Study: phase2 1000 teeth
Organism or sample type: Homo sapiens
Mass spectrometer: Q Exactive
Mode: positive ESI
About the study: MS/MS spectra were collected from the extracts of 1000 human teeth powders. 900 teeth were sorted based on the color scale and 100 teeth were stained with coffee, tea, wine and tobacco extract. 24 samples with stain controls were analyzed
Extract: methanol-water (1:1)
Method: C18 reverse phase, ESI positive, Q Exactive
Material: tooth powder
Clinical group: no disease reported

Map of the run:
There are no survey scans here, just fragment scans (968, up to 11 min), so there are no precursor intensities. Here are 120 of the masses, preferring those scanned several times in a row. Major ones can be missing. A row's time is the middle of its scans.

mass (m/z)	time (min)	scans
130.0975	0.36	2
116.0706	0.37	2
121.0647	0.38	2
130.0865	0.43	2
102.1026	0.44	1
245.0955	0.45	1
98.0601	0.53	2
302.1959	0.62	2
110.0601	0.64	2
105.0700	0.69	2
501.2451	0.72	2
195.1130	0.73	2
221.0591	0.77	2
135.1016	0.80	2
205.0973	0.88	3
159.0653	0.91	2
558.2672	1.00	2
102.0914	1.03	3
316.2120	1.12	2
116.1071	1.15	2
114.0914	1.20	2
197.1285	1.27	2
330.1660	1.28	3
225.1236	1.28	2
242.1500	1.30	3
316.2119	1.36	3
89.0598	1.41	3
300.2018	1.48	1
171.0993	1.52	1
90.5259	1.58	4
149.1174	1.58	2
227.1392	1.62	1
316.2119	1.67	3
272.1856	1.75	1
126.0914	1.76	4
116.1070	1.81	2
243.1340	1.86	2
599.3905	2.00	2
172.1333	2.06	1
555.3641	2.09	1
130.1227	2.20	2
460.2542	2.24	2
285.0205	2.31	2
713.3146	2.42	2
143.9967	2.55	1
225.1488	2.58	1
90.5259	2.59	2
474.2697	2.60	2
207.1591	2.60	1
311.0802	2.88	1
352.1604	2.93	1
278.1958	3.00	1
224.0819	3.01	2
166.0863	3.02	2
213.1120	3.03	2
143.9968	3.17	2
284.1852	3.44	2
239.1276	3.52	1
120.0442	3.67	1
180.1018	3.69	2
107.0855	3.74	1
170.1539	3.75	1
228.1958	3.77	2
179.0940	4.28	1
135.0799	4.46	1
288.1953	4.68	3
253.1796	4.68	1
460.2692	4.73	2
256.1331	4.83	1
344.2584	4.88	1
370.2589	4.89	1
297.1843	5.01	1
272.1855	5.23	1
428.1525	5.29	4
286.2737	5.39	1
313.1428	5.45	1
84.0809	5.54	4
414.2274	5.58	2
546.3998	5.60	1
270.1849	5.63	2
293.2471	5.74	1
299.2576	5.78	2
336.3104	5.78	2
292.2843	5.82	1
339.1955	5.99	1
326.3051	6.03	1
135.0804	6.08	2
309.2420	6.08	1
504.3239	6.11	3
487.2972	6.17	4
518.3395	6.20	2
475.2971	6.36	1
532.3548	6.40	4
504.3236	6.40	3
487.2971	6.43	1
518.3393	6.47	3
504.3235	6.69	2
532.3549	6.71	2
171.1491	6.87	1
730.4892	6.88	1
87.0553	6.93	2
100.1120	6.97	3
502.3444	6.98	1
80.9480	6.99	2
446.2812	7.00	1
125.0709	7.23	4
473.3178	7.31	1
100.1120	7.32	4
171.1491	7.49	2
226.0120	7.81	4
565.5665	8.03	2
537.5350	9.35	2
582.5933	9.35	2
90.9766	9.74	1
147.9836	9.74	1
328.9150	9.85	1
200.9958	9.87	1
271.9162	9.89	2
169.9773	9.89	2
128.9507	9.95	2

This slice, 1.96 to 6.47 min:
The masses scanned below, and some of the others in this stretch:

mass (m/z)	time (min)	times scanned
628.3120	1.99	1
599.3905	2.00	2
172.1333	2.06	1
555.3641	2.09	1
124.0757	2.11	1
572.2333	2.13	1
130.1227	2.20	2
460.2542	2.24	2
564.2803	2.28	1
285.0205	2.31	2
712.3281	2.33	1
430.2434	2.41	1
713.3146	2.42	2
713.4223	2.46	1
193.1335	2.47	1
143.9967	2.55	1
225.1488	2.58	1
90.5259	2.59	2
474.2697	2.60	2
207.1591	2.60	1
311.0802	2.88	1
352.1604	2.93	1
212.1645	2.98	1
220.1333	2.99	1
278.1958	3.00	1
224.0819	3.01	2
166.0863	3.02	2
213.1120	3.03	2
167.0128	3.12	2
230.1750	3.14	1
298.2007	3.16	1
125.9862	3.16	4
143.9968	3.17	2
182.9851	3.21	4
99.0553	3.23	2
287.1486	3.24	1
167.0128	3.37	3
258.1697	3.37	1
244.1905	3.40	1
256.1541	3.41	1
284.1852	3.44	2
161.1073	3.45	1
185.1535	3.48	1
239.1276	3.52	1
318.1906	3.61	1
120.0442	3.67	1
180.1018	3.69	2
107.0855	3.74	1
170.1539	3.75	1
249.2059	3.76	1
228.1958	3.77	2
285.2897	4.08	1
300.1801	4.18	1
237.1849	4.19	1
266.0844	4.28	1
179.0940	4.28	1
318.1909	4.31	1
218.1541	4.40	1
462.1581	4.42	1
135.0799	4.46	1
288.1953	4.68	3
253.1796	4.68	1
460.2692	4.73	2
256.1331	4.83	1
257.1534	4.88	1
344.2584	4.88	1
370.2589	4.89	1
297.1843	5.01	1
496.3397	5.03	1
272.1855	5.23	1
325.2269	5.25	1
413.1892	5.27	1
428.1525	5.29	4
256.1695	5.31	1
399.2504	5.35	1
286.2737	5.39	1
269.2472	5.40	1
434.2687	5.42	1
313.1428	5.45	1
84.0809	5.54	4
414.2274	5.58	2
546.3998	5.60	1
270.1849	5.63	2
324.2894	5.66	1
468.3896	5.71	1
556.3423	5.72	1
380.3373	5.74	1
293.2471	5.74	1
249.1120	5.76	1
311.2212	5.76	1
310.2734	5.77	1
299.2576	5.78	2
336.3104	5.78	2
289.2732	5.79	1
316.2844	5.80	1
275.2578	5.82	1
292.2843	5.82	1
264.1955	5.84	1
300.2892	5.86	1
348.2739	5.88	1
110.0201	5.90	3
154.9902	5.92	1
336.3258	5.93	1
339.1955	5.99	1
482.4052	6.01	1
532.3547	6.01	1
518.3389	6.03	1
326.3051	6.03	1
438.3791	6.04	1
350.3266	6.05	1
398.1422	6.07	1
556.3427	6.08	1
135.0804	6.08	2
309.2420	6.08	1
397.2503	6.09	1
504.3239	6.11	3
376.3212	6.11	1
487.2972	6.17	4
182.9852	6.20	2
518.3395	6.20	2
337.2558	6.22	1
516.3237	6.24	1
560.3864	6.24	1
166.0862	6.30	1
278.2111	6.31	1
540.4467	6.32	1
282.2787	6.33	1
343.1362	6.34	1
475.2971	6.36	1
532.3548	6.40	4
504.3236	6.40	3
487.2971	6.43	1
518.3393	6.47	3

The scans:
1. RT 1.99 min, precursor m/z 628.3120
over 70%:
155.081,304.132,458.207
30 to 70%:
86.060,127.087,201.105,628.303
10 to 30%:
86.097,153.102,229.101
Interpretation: Fragments with one fitting formula: 155.081 C7H11N2O2+, 127.087 C6H11N2O+, 86.097 C5H12N+, 86.060 C4H8NO+. No formula scored well. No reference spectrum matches.

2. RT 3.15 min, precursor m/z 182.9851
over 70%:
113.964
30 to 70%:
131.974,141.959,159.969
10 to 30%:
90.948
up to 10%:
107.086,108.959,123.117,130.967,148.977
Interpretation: Likely inorganic or metal-containing ion.

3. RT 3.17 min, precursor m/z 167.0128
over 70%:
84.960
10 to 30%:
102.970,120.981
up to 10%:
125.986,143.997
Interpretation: Likely inorganic or metal-containing ion.

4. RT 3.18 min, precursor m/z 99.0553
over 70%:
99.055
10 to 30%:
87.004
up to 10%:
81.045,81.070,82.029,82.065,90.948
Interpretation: Ion C4H7N2O+, likely [M+H]+ of C4H6N2O; structure open.

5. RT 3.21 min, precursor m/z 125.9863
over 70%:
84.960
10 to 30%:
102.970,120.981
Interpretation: Reads as calcium adduct ion (CaC3H4NO2+).

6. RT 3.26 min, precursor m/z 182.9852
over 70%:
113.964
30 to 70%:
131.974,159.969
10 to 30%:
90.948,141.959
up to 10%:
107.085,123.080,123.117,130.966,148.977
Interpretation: Likely inorganic or metal-containing ion.

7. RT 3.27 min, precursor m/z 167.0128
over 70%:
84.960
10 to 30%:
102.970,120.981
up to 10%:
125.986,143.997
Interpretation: Likely inorganic or metal-containing ion.

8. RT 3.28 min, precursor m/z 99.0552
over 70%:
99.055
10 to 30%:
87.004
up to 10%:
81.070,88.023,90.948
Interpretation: The ion is C4H7N2O+. A better scan would help confirm this.

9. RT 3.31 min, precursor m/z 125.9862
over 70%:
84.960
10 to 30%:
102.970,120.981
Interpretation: Reads as calcium adduct ion (CaC3H4NO2+).

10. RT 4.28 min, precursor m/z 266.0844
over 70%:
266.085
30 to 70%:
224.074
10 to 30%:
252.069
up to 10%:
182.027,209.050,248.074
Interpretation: Ion C13H16NO3S+, likely [M+H]+ of C13H15NO3S; structure open.
Assigned peaks: m/z 182.027 C8H8NO2S+ (loss of C5H8O); m/z 224.074 C11H14NO2S+ (loss of C2H2O); m/z 248.074 C13H14NO2S+ (loss of H2O); m/z 252.069 C12H14NO3S+ (loss of CH2); m/z 266.085 C13H16NO3S+ (precursor)

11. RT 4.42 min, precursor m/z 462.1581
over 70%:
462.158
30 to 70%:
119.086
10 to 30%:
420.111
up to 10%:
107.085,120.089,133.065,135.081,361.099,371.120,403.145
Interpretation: Precursor loses C3H6 to 420.111. Fragments with one fitting formula: 135.081 C9H11O+, 119.086 C9H11+, 107.085 C8H11+. Ranked ion formulas (unconfirmed): C26H25ClN3O3+ 0.13. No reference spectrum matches.

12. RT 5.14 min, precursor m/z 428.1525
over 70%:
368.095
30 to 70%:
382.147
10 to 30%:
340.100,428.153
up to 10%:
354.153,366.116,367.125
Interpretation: Ion C23H26NO5S+, likely [M+H]+ of C23H25NO5S; structure open. Class: Benzene and substituted derivatives.
Assigned peaks: m/z 340.100 C19H18NO3S+ (loss of C4H8O2); m/z 354.153 C21H24NO2S+ (loss of C2H2O3); m/z 366.116 C21H20NO3S+ (loss of C2H6O2); m/z 368.095 C20H18NO4S+ (loss of C3H8O); m/z 382.147 C22H24NO3S+ (loss of CH2O2); m/z 428.153 C23H26NO5S+ (precursor)

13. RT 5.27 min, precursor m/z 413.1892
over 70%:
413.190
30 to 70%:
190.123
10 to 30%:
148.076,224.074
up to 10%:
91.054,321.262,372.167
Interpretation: Tentative composition C23H29N2O3S+.
Assigned peaks: m/z 91.054 C7H7+; m/z 148.076 C9H10NO+; m/z 190.123 C12H16NO+; m/z 224.074 C11H14NO2S+; m/z 413.190 C23H29N2O3S+ (precursor)
Ranked candidates for C23H28N2O3S [M+H]+: CC(C)C1=NCCc2cc(OC3CCN(c4ccc(S(C)(=O)=O)cc4)C3)ccc21 (0.17); none of these (0.83)

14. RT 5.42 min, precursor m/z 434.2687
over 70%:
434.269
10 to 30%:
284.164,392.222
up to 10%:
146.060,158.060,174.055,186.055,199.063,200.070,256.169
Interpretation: Tentative composition C28H36NO3+.
Assigned peaks: m/z 146.060 C9H8NO+; m/z 158.060 C10H8NO+; m/z 174.055 C10H8NO2+; m/z 186.055 C11H8NO2+; m/z 200.070 C12H10NO2+; m/z 256.169 C17H22NO+; m/z 284.164 C18H22NO2+; m/z 392.222 C25H30NO3+ (loss of C3H6); m/z 434.269 C28H36NO3+ (precursor)

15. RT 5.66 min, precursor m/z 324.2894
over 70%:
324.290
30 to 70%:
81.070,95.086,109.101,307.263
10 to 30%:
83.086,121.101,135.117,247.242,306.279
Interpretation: Ion C20H38NO2+, likely [M+H]+ of C20H37NO2; structure open.
Assigned peaks: m/z 81.070 C6H9+; m/z 83.086 C6H11+; m/z 95.086 C7H11+; m/z 109.101 C8H13+; m/z 121.101 C9H13+; m/z 135.117 C10H15+; m/z 247.242 C18H31+ (loss of C2H7NO2); m/z 306.279 C20H36NO+ (loss of H2O); m/z 307.263 C20H35O2+ (loss of NH3); m/z 324.290 C20H38NO2+ (precursor)

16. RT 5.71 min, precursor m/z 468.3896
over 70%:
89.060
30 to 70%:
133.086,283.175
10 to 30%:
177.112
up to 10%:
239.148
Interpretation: Ion C24H54NO7+, likely [M+NH4]+ of C24H50O7; structure open. Class: Organooxygen compounds.
Assigned peaks: m/z 239.148 C10H23O6+; m/z 283.175 C12H27O7+
Ranked candidates for C24H50O7 [M+NH4]+: Hexaethylene glycol monododecyl ether, CCCCCCCCCCCCOCCOCCOCCOCCOCCOCCO (0.38); CCCCCCCCCCC(C)OCCOCCOCCOCCOCCOCCO (in silico) (0.05); none of these (0.57)

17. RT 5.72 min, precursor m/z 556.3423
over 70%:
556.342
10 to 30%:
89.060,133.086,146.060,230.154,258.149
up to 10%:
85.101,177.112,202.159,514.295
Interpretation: Precursor loses C3H6 to 514.295. Fragments with one fitting formula: 133.086 C6H13O3+, 89.060 C4H9O2+, 85.101 C6H13+. No formula scored well. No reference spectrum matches.

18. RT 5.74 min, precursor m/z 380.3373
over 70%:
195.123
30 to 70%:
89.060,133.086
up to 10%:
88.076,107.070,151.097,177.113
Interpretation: [M+NH4]+ of C20H42O5; a weak lead is 3,6,9,12-Tetraoxatetracosan-1-ol, CCCCCCCCCCCCOCCOCCOCCOCCO or something close to it. Class: Organooxygen compounds.
Assigned peaks: m/z 107.070 C4H11O3+; m/z 151.097 C6H15O4+; m/z 195.123 C8H19O5+

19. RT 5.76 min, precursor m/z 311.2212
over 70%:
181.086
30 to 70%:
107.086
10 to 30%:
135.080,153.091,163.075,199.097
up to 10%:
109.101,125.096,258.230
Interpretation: Ion C18H31O4+, likely [M+H]+ of C18H30O4; structure open.
Assigned peaks: m/z 107.086 C8H11+; m/z 109.101 C8H13+; m/z 125.096 C8H13O+; m/z 135.080 C9H11O+; m/z 153.091 C9H13O2+; m/z 163.075 C10H11O2+; m/z 181.086 C10H13O3+; m/z 199.097 C10H15O4+
Ranked candidates for C18H30O4 [M+H]+: CC(C)COC(=O)C1=C(C(=O)OCC(C)C)C(C)CCC1C (0.09); CC(C(=O)OCC(C)C)=C(C(=O)OCC(C)C)C1CCCC1 (0.07); dibutyl 3,6-dimethylcyclohexene-1,2-dicarboxylate, CCCCOC(=O)C1=C(C(=O)OCCCC)C(C)CCC1C (0.06); CC1=CCC(C(=O)OCC(C)C)C(C(=O)OCC(C)C)C1C (0.05); CC1=CC(C)C(C(=O)OCC(C)C)C(C(=O)OCC(C)C)C1 (0.04); none of these (0.69)

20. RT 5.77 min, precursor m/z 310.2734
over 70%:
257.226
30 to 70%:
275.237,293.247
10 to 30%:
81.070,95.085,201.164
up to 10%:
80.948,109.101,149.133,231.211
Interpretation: Level 3: related to the [M+NH4]+ ion of Oxandrolone, CC12COC(=O)CC1CCC1C2CCC2(C)C1CCC2(C)O, with +H2 -O (-13.9793 Da). Likely C19H32O2, observed as [M+NH4]+. Treat the relationship as a lead only.
Assigned peaks: m/z 81.070 C6H9+; m/z 95.085 C7H11+; m/z 109.101 C8H13+; m/z 149.133 C11H17+; m/z 257.226 C19H29+ (loss of 2 H2O + NH3); m/z 275.237 C19H31O+ (loss of H2O + NH3); m/z 293.247 C19H33O2+ (loss of NH3)

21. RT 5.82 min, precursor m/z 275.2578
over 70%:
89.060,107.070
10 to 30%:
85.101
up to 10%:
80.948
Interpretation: Likely 2-(2-dodecoxyethoxy)ethanol, CCCCCCCCCCCCOCCOCCO or a close isomer (C16H34O3, [M+H]+). Class: Organooxygen compounds.
Assigned peaks: m/z 85.101 C6H13+; m/z 107.070 C4H11O3+

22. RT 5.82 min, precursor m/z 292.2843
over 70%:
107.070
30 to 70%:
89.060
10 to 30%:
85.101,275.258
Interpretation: Comes out with scan 21, and together they fit one molecule, C16H34O3, as [M+H]+ there and [M+NH4]+ here. [M+NH4]+ of C16H34O3; a weak lead is 2-(2-dodecoxyethoxy)ethanol, CCCCCCCCCCCCOCCOCCO or something close to it. Class: Organooxygen compounds.
Assigned peaks: m/z 85.101 C6H13+; m/z 107.070 C4H11O3+; m/z 275.258 C16H35O3+ (loss of NH3)

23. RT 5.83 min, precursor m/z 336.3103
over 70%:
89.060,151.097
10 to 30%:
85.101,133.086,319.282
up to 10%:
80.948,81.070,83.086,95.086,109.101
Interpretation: Likely Triethylene Glycol Monododecyl Ether, CCCCCCCCCCCCOCCOCCOCCO or a close isomer (C18H38O4, [M+NH4]+). Class: Organooxygen compounds.
Assigned peaks: m/z 81.070 C6H9+; m/z 83.086 C6H11+; m/z 85.101 C6H13+; m/z 95.086 C7H11+; m/z 109.101 C8H13+; m/z 151.097 C6H15O4+

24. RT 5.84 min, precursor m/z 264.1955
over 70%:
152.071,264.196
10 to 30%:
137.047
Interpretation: Ion C16H26NO2+, likely [M+H]+ of C16H25NO2; structure open.
Assigned peaks: m/z 137.047 C7H7NO2+•; m/z 152.071 C8H10NO2+; m/z 264.196 C16H26NO2+ (precursor)
Ranked candidates for C16H25NO2 [M+H]+: 2-ethylhexyl 4-(methylamino)benzoate, CCCCC(CC)COC(=O)c1ccc(NC)cc1 (0.14); 4-methoxy-N-(2,4,4-trimethylpentan-2-yl)benzamide, COc1ccc(C(=O)NC(C)(C)CC(C)(C)C)cc1 (0.06); none of these (0.80)

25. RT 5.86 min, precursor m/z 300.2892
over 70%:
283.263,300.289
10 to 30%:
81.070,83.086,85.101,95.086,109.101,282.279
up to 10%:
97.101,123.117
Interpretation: Likely Palmitoylethanolamide, CCCCCCCCCCCCCCCC(=O)NCCO or a close isomer (C18H37NO2, [M+H]+). Class: Organonitrogen compounds.
Assigned peaks: m/z 81.070 C6H9+; m/z 83.086 C6H11+; m/z 85.101 C6H13+; m/z 95.086 C7H11+; m/z 97.101 C7H13+; m/z 109.101 C8H13+; m/z 123.117 C9H15+; m/z 282.279 C18H36NO+ (loss of H2O); m/z 283.263 C18H35O2+ (loss of NH3); m/z 300.289 C18H38NO2+ (precursor)

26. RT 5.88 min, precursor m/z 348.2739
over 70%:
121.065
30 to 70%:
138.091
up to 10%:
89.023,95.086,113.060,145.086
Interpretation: Tentative composition C18H38NO5+. A better scan would help confirm this.
Assigned peaks: m/z 89.023 C3H5O3+; m/z 95.086 C7H11+; m/z 113.060 C6H9O2+; m/z 121.065 C8H9O+; m/z 138.091 C8H12NO+; m/z 145.086 C7H13O3+

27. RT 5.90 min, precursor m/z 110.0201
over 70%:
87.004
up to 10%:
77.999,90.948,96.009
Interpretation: Likely inorganic or metal-containing ion. A better scan would help confirm this.

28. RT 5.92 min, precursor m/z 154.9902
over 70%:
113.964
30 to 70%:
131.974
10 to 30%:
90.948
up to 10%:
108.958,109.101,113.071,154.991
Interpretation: Likely inorganic or metal-containing ion.

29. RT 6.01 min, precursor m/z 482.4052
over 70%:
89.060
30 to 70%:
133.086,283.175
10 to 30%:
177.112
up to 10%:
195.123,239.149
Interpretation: Ion C25H56NO7+, likely [M+NH4]+ of C25H52O7; structure open. Class: Organooxygen compounds.
Assigned peaks: m/z 195.123 C8H19O5+; m/z 283.175 C12H27O7+
Ranked candidates for C25H52O7 [M+NH4]+: CCCCCCCCCCCCCOCCOCCOCCOCCOCCOCCO (0.27); CCCCCCCCCCCC(C)OCCOCCOCCOCCOCCOCCO (in silico) (0.08); none of these (0.65)

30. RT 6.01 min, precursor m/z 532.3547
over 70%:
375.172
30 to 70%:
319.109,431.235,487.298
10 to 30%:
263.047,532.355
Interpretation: Precursor loses C2H7N to 487.298. Ranked ion formulas (unconfirmed): C31H51NO4P+ 0.37. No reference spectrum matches.

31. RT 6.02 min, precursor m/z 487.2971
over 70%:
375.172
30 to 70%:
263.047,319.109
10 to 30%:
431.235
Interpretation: [M+H]+ of C29H43O4P; best candidate, uncertain: CC(C)(C)c1cc2c(c(C(C)(C)C)c1)OP(=O)(O)Oc1c(cc(C(C)(C)C)cc1C(C)(C)C)C2. Class: Organic phosphoric acids and derivatives.
Assigned peaks: m/z 263.047 C13H12O4P+; m/z 319.109 C17H20O4P+; m/z 375.172 C21H28O4P+; m/z 431.235 C25H36O4P+ (loss of C4H8)
Ranked candidates for C29H43O4P [M+H]+: CC(C)(C)c1cc2c(c(C(C)(C)C)c1)OP(=O)(O)Oc1c(cc(C(C)(C)C)cc1C(C)(C)C)C2 (0.54); CC(C)(C)c1ccc2c(C(C)(C)C)c1Cc1c(C(C)(C)C)ccc(c1C(C)(C)C)OP(=O)(O)O2 (0.04); COP1(=O)Oc2c(cc(C(C)(C)C)cc2C(C)(C)C)-c2cc(C(C)(C)C)cc(C(C)(C)C)c2O1 (0.04); CC(C)(C)c1cc2c(c(C(C)(C)C)c1)Cc1c(cc(C(C)(C)C)cc1C(C)(C)C)OP(=O)(O)O2 (0.04); none of these (0.34)

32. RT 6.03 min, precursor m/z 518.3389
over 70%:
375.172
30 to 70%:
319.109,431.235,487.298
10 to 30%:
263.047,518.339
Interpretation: Precursor loses CH5N to 487.298. Ranked ion formulas (unconfirmed): C30H49NO4P+ 0.39. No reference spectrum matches.

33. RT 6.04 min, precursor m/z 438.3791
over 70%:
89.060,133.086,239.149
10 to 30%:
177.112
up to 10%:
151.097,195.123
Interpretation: Ion C23H52NO6+, likely [M+NH4]+ of C23H48O6; structure open. Class: Organooxygen compounds.
Assigned peaks: m/z 151.097 C6H15O4+; m/z 195.123 C8H19O5+; m/z 239.149 C10H23O6+
Ranked candidates for C23H48O6 [M+NH4]+: 2-[2-[2-[2-(2-tridecoxyethoxy)ethoxy]ethoxy]ethoxy]ethanol, CCCCCCCCCCCCCOCCOCCOCCOCCOCCO (0.20); CCCCCCCCCCCC(C)OCCOCCOCCOCCOCCO (in silico) (0.11); none of these (0.69)

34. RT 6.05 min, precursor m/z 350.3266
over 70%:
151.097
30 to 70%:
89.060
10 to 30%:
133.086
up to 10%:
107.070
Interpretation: [M+NH4]+ of C19H40O4; a weak lead is 2-[2-(2-tridecoxyethoxy)ethoxy]ethanol, CCCCCCCCCCCCCOCCOCCOCCO or something close to it. Class: Organooxygen compounds.
Assigned peaks: m/z 107.070 C4H11O3+; m/z 151.097 C6H15O4+

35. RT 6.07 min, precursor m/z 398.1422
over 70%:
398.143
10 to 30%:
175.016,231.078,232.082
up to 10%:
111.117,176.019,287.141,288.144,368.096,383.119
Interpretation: Ranked ion formulas (unconfirmed): C16H25NNaO9+ 0.75. If right, neutral C16H25NO9, [M+Na]+. Assuming C16H25NNaO9+: peaks explained: 368.096 C14H19NNaO9+, 288.144 C13H22NO6+, 232.082 C9H14NO6+, 111.117 C8H15+. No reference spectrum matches.

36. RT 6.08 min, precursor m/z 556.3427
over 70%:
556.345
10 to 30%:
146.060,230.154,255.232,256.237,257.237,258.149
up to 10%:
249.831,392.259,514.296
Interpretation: Precursor loses C3H6 to 514.296. Ranked ion formulas (unconfirmed): C36H46NO4+ 0.42. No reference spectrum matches.

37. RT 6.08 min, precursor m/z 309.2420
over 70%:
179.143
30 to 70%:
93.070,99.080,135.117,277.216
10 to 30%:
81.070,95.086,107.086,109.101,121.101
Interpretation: A weak lead: FA 18:3;O methyl ester, C19H32O3, [M+H]+.
Assigned peaks: m/z 81.070 C6H9+; m/z 93.070 C7H9+; m/z 95.086 C7H11+; m/z 99.080 C6H11O+; m/z 107.086 C8H11+; m/z 109.101 C8H13+; m/z 121.101 C9H13+; m/z 135.117 C10H15+; m/z 179.143 C12H19O+; m/z 277.216 C18H29O2+ (loss of CH4O)

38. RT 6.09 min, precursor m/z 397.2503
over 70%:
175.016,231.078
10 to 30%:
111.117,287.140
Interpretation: The ion is C24H38KO2+. Another ion of the same compound would help confirm this.
Assigned peaks: m/z 111.117 C8H15+; m/z 175.016 C8H8KO2+; m/z 231.078 C12H16KO2+; m/z 287.140 C16H24KO2+

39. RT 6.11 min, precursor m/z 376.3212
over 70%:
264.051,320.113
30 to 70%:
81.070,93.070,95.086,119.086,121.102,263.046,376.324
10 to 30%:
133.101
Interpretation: The ion is C24H42NO2+.
Assigned peaks: m/z 81.070 C6H9+; m/z 93.070 C7H9+; m/z 95.086 C7H11+; m/z 119.086 C9H11+; m/z 121.102 C9H13+; m/z 133.101 C10H13+; m/z 376.324 C24H42NO2+ (precursor)

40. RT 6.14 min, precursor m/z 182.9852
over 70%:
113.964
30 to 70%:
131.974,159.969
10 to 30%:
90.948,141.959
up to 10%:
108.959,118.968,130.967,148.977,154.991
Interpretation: Likely inorganic or metal-containing ion.

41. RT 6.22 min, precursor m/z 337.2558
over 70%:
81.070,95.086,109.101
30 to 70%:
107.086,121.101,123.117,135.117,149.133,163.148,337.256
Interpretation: Ranked ion formulas (unconfirmed): C21H37OS+ 0.90. Assuming C21H37OS+: peaks explained: 163.148 C12H19+, 149.133 C11H17+, 135.117 C10H15+, 123.117 C9H15+, 121.101 C9H13+, 109.101 C8H13+, 107.086 C8H11+, 95.086 C7H11+, 81.070 C6H9+. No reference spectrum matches.

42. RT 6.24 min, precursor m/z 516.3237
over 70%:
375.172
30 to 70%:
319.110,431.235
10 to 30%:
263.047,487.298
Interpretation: Ranked ion formulas (unconfirmed): C30H47NO4P+ 0.33. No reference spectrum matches.

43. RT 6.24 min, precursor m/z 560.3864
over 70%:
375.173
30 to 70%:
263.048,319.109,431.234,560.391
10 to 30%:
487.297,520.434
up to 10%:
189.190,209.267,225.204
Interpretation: Ranked ion formulas (unconfirmed): C33H55NO4P+ 0.30. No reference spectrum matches.

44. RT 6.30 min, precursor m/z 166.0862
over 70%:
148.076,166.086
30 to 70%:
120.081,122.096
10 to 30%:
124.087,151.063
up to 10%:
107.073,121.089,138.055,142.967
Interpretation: The ion is C9H12NO2+.
Assigned peaks: m/z 107.073 C7H9N+•; m/z 120.081 C8H10N+ (loss of CH2O2); m/z 122.096 C8H12N+ (loss of CO2); m/z 138.055 C7H8NO2+ (loss of C2H4); m/z 148.076 C9H10NO+ (loss of H2O); m/z 151.063 C8H9NO2+•; m/z 166.086 C9H12NO2+ (precursor)

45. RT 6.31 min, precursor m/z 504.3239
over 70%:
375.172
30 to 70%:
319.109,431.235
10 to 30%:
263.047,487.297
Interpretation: [M+NH4]+ of C29H43O4P; best candidate, uncertain: CC(C)(C)c1cc2c(c(C(C)(C)C)c1)OP(=O)(O)Oc1c(cc(C(C)(C)C)cc1C(C)(C)C)C2.
Assigned peaks: m/z 263.047 C13H12O4P+; m/z 319.109 C17H20O4P+; m/z 375.172 C21H28O4P+; m/z 431.235 C25H36O4P+ (loss of C4H11N); m/z 487.297 C29H44O4P+ (loss of NH3)
Ranked candidates for C29H43O4P [M+NH4]+: CC(C)(C)c1cc2c(c(C(C)(C)C)c1)OP(=O)(O)Oc1c(cc(C(C)(C)C)cc1C(C)(C)C)C2 (0.63); none of these (0.37)

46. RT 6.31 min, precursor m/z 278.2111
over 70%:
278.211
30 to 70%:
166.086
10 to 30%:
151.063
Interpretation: 2-Ethylhexyl 4-(dimethylamino)benzoate, CCCCC(CC)COC(=O)c1ccc(N(C)C)cc1; C17H27NO2, [M+H]+. No standard was run. Class: Benzene and substituted derivatives.
Assigned peaks: m/z 151.063 C8H9NO2+•; m/z 166.086 C9H12NO2+ from *OC(=O)c1ccc(N(C)C)cc1; m/z 278.211 C17H28NO2+ (precursor)
Ranked candidates for C17H27NO2 [M+H]+: 2-Ethylhexyl 4-(dimethylamino)benzoate, CCCCC(CC)COC(=O)c1ccc(N(C)C)cc1 (0.93); none of these (0.07)

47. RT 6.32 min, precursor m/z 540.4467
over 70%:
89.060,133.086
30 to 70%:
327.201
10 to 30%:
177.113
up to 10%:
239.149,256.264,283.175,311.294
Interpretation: [M+NH4]+ of C28H58O8; a weak lead is CCCCCCCCCCCCCCOCCOCCOCCOCCOCCOCCOCCO or something close to it. Class: Organooxygen compounds.
Assigned peaks: m/z 239.149 C10H23O6+; m/z 256.264 C16H34NO+; m/z 283.175 C12H27O7+; m/z 327.201 C14H31O8+

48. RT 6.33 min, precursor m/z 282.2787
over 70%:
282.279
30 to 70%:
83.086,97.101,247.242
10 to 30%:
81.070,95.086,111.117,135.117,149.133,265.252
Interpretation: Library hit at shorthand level: FA 18:1 amide | C18H35NO | [M+H]+. Double-bond position and branching are not determined. Compound class: fatty acid amide.
Assigned peaks: m/z 81.070 C6H9+; m/z 83.086 C6H11+; m/z 95.086 C7H11+; m/z 97.101 C7H13+; m/z 111.117 C8H15+; m/z 135.117 C10H15+; m/z 149.133 C11H17+; m/z 247.242 C18H31+ (loss of H2O + NH3); m/z 265.252 C18H33O+ (loss of NH3); m/z 282.279 C18H36NO+ (precursor)

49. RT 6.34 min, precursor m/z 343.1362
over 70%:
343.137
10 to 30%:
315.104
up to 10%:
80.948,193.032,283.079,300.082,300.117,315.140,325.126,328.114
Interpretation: Precursor loses H2O to 325.126. Ranked ion formulas (unconfirmed): C14H24NaO8+ 0.66. If right, neutral C14H24O8, [M+Na]+. Assuming C14H24NaO8+: fragments: 325.126 C14H22NaO7+, 315.140 C13H24NaO7+, 315.104 C12H20NaO8+, 283.079 C11H16NaO7+, 193.032 C4H10NaO7+. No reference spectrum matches.

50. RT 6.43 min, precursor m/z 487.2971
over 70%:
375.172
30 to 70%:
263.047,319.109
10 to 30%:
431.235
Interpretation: Elutes with scan 45, and the two masses fit one molecule, C29H43O4P, as [M+NH4]+ there and [M+H]+ here. [M+H]+ of C29H43O4P; best candidate, uncertain: CC(C)(C)c1cc2c(c(C(C)(C)C)c1)OP(=O)(O)Oc1c(cc(C(C)(C)C)cc1C(C)(C)C)C2. Class: Organic phosphoric acids and derivatives.
Assigned peaks: m/z 263.047 C13H12O4P+; m/z 319.109 C17H20O4P+; m/z 375.172 C21H28O4P+; m/z 431.235 C25H36O4P+ (loss of C4H8)
Ranked candidates for C29H43O4P [M+H]+: CC(C)(C)c1cc2c(c(C(C)(C)C)c1)OP(=O)(O)Oc1c(cc(C(C)(C)C)cc1C(C)(C)C)C2 (0.54); CC(C)(C)c1ccc2c(C(C)(C)C)c1Cc1c(C(C)(C)C)ccc(c1C(C)(C)C)OP(=O)(O)O2 (0.04); COP1(=O)Oc2c(cc(C(C)(C)C)cc2C(C)(C)C)-c2cc(C(C)(C)C)cc(C(C)(C)C)c2O1 (0.04); CC(C)(C)c1cc2c(c(C(C)(C)C)c1)Cc1c(cc(C(C)(C)C)cc1C(C)(C)C)OP(=O)(O)O2 (0.04); none of these (0.34)

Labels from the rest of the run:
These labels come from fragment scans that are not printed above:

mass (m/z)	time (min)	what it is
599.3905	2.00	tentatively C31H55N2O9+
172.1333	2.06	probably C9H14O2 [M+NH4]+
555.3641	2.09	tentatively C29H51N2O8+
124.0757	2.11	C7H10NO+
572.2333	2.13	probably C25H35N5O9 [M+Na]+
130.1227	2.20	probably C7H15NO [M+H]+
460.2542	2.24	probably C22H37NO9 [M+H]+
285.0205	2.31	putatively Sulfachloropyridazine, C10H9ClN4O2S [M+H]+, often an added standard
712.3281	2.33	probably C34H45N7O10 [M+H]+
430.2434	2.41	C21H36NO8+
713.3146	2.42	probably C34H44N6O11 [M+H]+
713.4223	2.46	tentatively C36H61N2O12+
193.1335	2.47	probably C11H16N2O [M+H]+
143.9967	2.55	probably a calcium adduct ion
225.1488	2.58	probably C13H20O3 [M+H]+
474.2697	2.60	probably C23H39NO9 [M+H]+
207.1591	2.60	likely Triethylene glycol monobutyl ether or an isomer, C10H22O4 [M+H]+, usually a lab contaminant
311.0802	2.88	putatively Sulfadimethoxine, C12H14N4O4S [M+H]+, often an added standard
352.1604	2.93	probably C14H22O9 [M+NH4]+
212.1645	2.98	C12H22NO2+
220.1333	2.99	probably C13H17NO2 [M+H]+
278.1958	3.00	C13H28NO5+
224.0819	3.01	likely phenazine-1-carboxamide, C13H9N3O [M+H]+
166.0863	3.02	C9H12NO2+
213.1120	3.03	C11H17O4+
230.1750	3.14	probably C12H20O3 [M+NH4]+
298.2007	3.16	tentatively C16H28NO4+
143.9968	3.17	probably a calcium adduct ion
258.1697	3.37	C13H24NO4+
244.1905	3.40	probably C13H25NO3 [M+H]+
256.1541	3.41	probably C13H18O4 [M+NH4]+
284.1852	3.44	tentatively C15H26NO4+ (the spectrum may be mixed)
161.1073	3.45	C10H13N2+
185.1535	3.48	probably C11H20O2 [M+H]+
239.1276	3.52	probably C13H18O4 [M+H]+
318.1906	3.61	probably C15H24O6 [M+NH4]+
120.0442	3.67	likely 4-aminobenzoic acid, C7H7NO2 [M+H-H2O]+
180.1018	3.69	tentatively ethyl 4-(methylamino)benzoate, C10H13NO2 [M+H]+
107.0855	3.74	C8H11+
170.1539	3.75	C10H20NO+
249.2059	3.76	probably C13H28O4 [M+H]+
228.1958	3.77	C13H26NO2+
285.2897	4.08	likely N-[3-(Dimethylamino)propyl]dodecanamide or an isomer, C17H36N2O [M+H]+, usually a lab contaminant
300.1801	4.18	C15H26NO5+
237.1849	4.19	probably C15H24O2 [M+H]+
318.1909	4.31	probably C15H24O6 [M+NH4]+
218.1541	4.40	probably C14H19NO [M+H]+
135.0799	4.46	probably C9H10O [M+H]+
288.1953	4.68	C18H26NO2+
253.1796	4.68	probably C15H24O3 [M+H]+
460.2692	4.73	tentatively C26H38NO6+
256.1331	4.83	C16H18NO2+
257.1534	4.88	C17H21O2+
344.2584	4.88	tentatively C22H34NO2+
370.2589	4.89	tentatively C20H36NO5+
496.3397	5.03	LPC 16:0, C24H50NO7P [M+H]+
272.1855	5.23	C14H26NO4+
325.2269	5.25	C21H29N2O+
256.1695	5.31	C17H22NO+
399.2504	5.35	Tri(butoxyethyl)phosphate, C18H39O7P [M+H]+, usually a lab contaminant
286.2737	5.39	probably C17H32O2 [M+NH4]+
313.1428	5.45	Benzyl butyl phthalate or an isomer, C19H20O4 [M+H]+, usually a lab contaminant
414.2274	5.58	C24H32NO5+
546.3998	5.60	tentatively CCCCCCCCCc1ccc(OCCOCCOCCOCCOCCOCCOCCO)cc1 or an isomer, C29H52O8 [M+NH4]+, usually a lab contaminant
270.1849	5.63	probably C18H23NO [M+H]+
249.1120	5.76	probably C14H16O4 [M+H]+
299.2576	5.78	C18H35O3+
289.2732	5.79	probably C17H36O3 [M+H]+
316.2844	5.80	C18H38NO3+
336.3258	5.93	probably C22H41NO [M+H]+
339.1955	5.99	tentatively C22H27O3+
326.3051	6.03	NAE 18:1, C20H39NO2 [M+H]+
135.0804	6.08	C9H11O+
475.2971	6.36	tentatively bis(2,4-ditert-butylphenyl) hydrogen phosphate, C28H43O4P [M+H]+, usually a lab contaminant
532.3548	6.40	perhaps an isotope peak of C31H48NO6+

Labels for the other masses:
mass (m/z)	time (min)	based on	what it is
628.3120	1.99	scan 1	unknown
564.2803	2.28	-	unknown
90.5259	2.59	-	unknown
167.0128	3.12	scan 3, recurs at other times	probably an inorganic or metal-containing ion (perhaps background, or a peak's tail)
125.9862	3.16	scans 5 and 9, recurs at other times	probably a calcium adduct ion (perhaps background, or a peak's tail)
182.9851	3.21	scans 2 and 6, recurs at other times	probably an inorganic or metal-containing ion (perhaps background, or a peak's tail)
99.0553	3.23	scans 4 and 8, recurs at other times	probably C4H6N2O [M+H]+ (perhaps background, or a peak's tail)
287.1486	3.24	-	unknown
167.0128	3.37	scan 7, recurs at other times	probably an inorganic or metal-containing ion (perhaps background, or a peak's tail)
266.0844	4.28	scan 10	probably C13H15NO3S [M+H]+
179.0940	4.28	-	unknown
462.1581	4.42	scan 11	unknown
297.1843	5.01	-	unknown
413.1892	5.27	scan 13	tentatively C23H29N2O3S+
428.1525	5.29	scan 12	probably C23H25NO5S [M+H]+
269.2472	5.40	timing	probably [M+H]+ of the molecule that gives 286.2737 (C17H32O2)
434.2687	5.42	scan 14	tentatively C28H36NO3+
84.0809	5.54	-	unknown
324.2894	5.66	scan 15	probably C20H37NO2 [M+H]+
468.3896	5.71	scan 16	probably C24H50O7 [M+NH4]+
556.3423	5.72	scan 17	unknown
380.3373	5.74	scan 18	tentatively 3,6,9,12-Tetraoxatetracosan-1-ol or an isomer, C20H42O5 [M+NH4]+, usually a lab contaminant
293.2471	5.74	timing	probably [M+H]+ of the molecule that gives 310.2734 (C19H32O2)
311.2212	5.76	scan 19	probably C18H30O4 [M+H]+
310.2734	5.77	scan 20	probably C19H32O2 [M+NH4]+
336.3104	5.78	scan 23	likely Triethylene Glycol Monododecyl Ether or an isomer, C18H38O4 [M+NH4]+, usually a lab contaminant
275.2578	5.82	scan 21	likely 2-(2-dodecoxyethoxy)ethanol or an isomer, C16H34O3 [M+H]+, usually a lab contaminant
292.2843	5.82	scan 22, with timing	probably [M+NH4]+ of the molecule that gives 275.2578 (likely 2-(2-dodecoxyethoxy)ethanol or an isomer), usually a lab contaminant
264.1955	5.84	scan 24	probably C16H25NO2 [M+H]+
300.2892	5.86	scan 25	likely Palmitoylethanolamide or an isomer, C18H37NO2 [M+H]+
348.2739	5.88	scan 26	tentatively C18H38NO5+
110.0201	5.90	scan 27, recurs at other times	probably an inorganic or metal-containing ion (perhaps background, or a peak's tail)
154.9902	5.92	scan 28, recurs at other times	probably an inorganic or metal-containing ion (perhaps background, or a peak's tail)
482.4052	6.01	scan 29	probably C25H52O7 [M+NH4]+, in a PEG-type series, so probably a contaminant
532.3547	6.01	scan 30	unknown
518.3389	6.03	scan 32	unknown
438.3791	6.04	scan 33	probably C23H48O6 [M+NH4]+, in a PEG-type series, so probably a contaminant
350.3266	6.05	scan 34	tentatively 2-[2-(2-tridecoxyethoxy)ethoxy]ethanol or an isomer, C19H40O4 [M+NH4]+, usually a lab contaminant
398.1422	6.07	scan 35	unknown
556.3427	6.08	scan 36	unknown
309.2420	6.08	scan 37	tentatively FA 18:3;O methyl ester, C19H32O3 [M+H]+
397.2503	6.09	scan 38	probably C24H38KO2+
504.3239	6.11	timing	probably [M+NH4]+ of the molecule that gives 487.2972 (C29H43O4P), usually a lab contaminant
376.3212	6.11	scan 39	C24H42NO2+
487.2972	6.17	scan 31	tentatively CC(C)(C)c1cc2c(c(C(C)(C)C)c1)OP(=O)(O)Oc1c(cc(C(C)(C)C)cc1C(C)(C)C)C2, C29H43O4P [M+H]+, usually a lab contaminant
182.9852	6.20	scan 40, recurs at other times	probably an inorganic or metal-containing ion (perhaps background, or a peak's tail)
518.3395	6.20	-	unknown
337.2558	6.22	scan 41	unknown
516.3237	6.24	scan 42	unknown
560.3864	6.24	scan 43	unknown
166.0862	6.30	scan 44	C9H12NO2+
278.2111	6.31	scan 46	2-Ethylhexyl 4-(dimethylamino)benzoate, C17H27NO2 [M+H]+
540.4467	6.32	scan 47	tentatively CCCCCCCCCCCCCCOCCOCCOCCOCCOCCOCCOCCO or an isomer, C28H58O8 [M+NH4]+, usually a lab contaminant
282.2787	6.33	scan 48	putatively FA 18:1 amide, C18H35NO [M+H]+, usually a lab contaminant
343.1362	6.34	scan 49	unknown
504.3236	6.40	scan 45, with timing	probably [M+NH4]+ of the molecule that gives 487.2971 (C29H43O4P), usually a lab contaminant
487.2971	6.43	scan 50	tentatively CC(C)(C)c1cc2c(c(C(C)(C)C)c1)OP(=O)(O)Oc1c(cc(C(C)(C)C)cc1C(C)(C)C)C2, C29H43O4P [M+H]+, usually a lab contaminant
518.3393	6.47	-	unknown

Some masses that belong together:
- At 5.39 min, 2 masses probably come from one molecule, C17H32O2: 286.2737 [M+NH4]+ and 269.2472 [M+H]+.
- At 5.77 min, 2 masses probably come from one molecule, C19H32O2: 310.2734 [M+NH4]+ and 293.2471 [M+H]+.
- At 5.82 min, 2 masses probably come from one molecule, likely 2-(2-dodecoxyethoxy)ethanol or an isomer (C16H34O3), usually a lab contaminant: 275.2578 [M+H]+ and 292.2843 [M+NH4]+.
- At 6.17 min, 2 masses probably come from one molecule, tentatively CC(C)(C)c1cc2c(c(C(C)(C)C)c1)OP(=O)(O)Oc1c(cc(C(C)(C)C)cc1C(C)(C)C)C2 (C29H43O4P), usually a lab contaminant: 487.2972 [M+H]+ and 504.3239 [M+NH4]+.
- At 6.43 min, 2 masses probably come from one molecule, tentatively CC(C)(C)c1cc2c(c(C(C)(C)C)c1)OP(=O)(O)Oc1c(cc(C(C)(C)C)cc1C(C)(C)C)C2 (C29H43O4P), usually a lab contaminant: 487.2971 [M+H]+ and 504.3236 [M+NH4]+.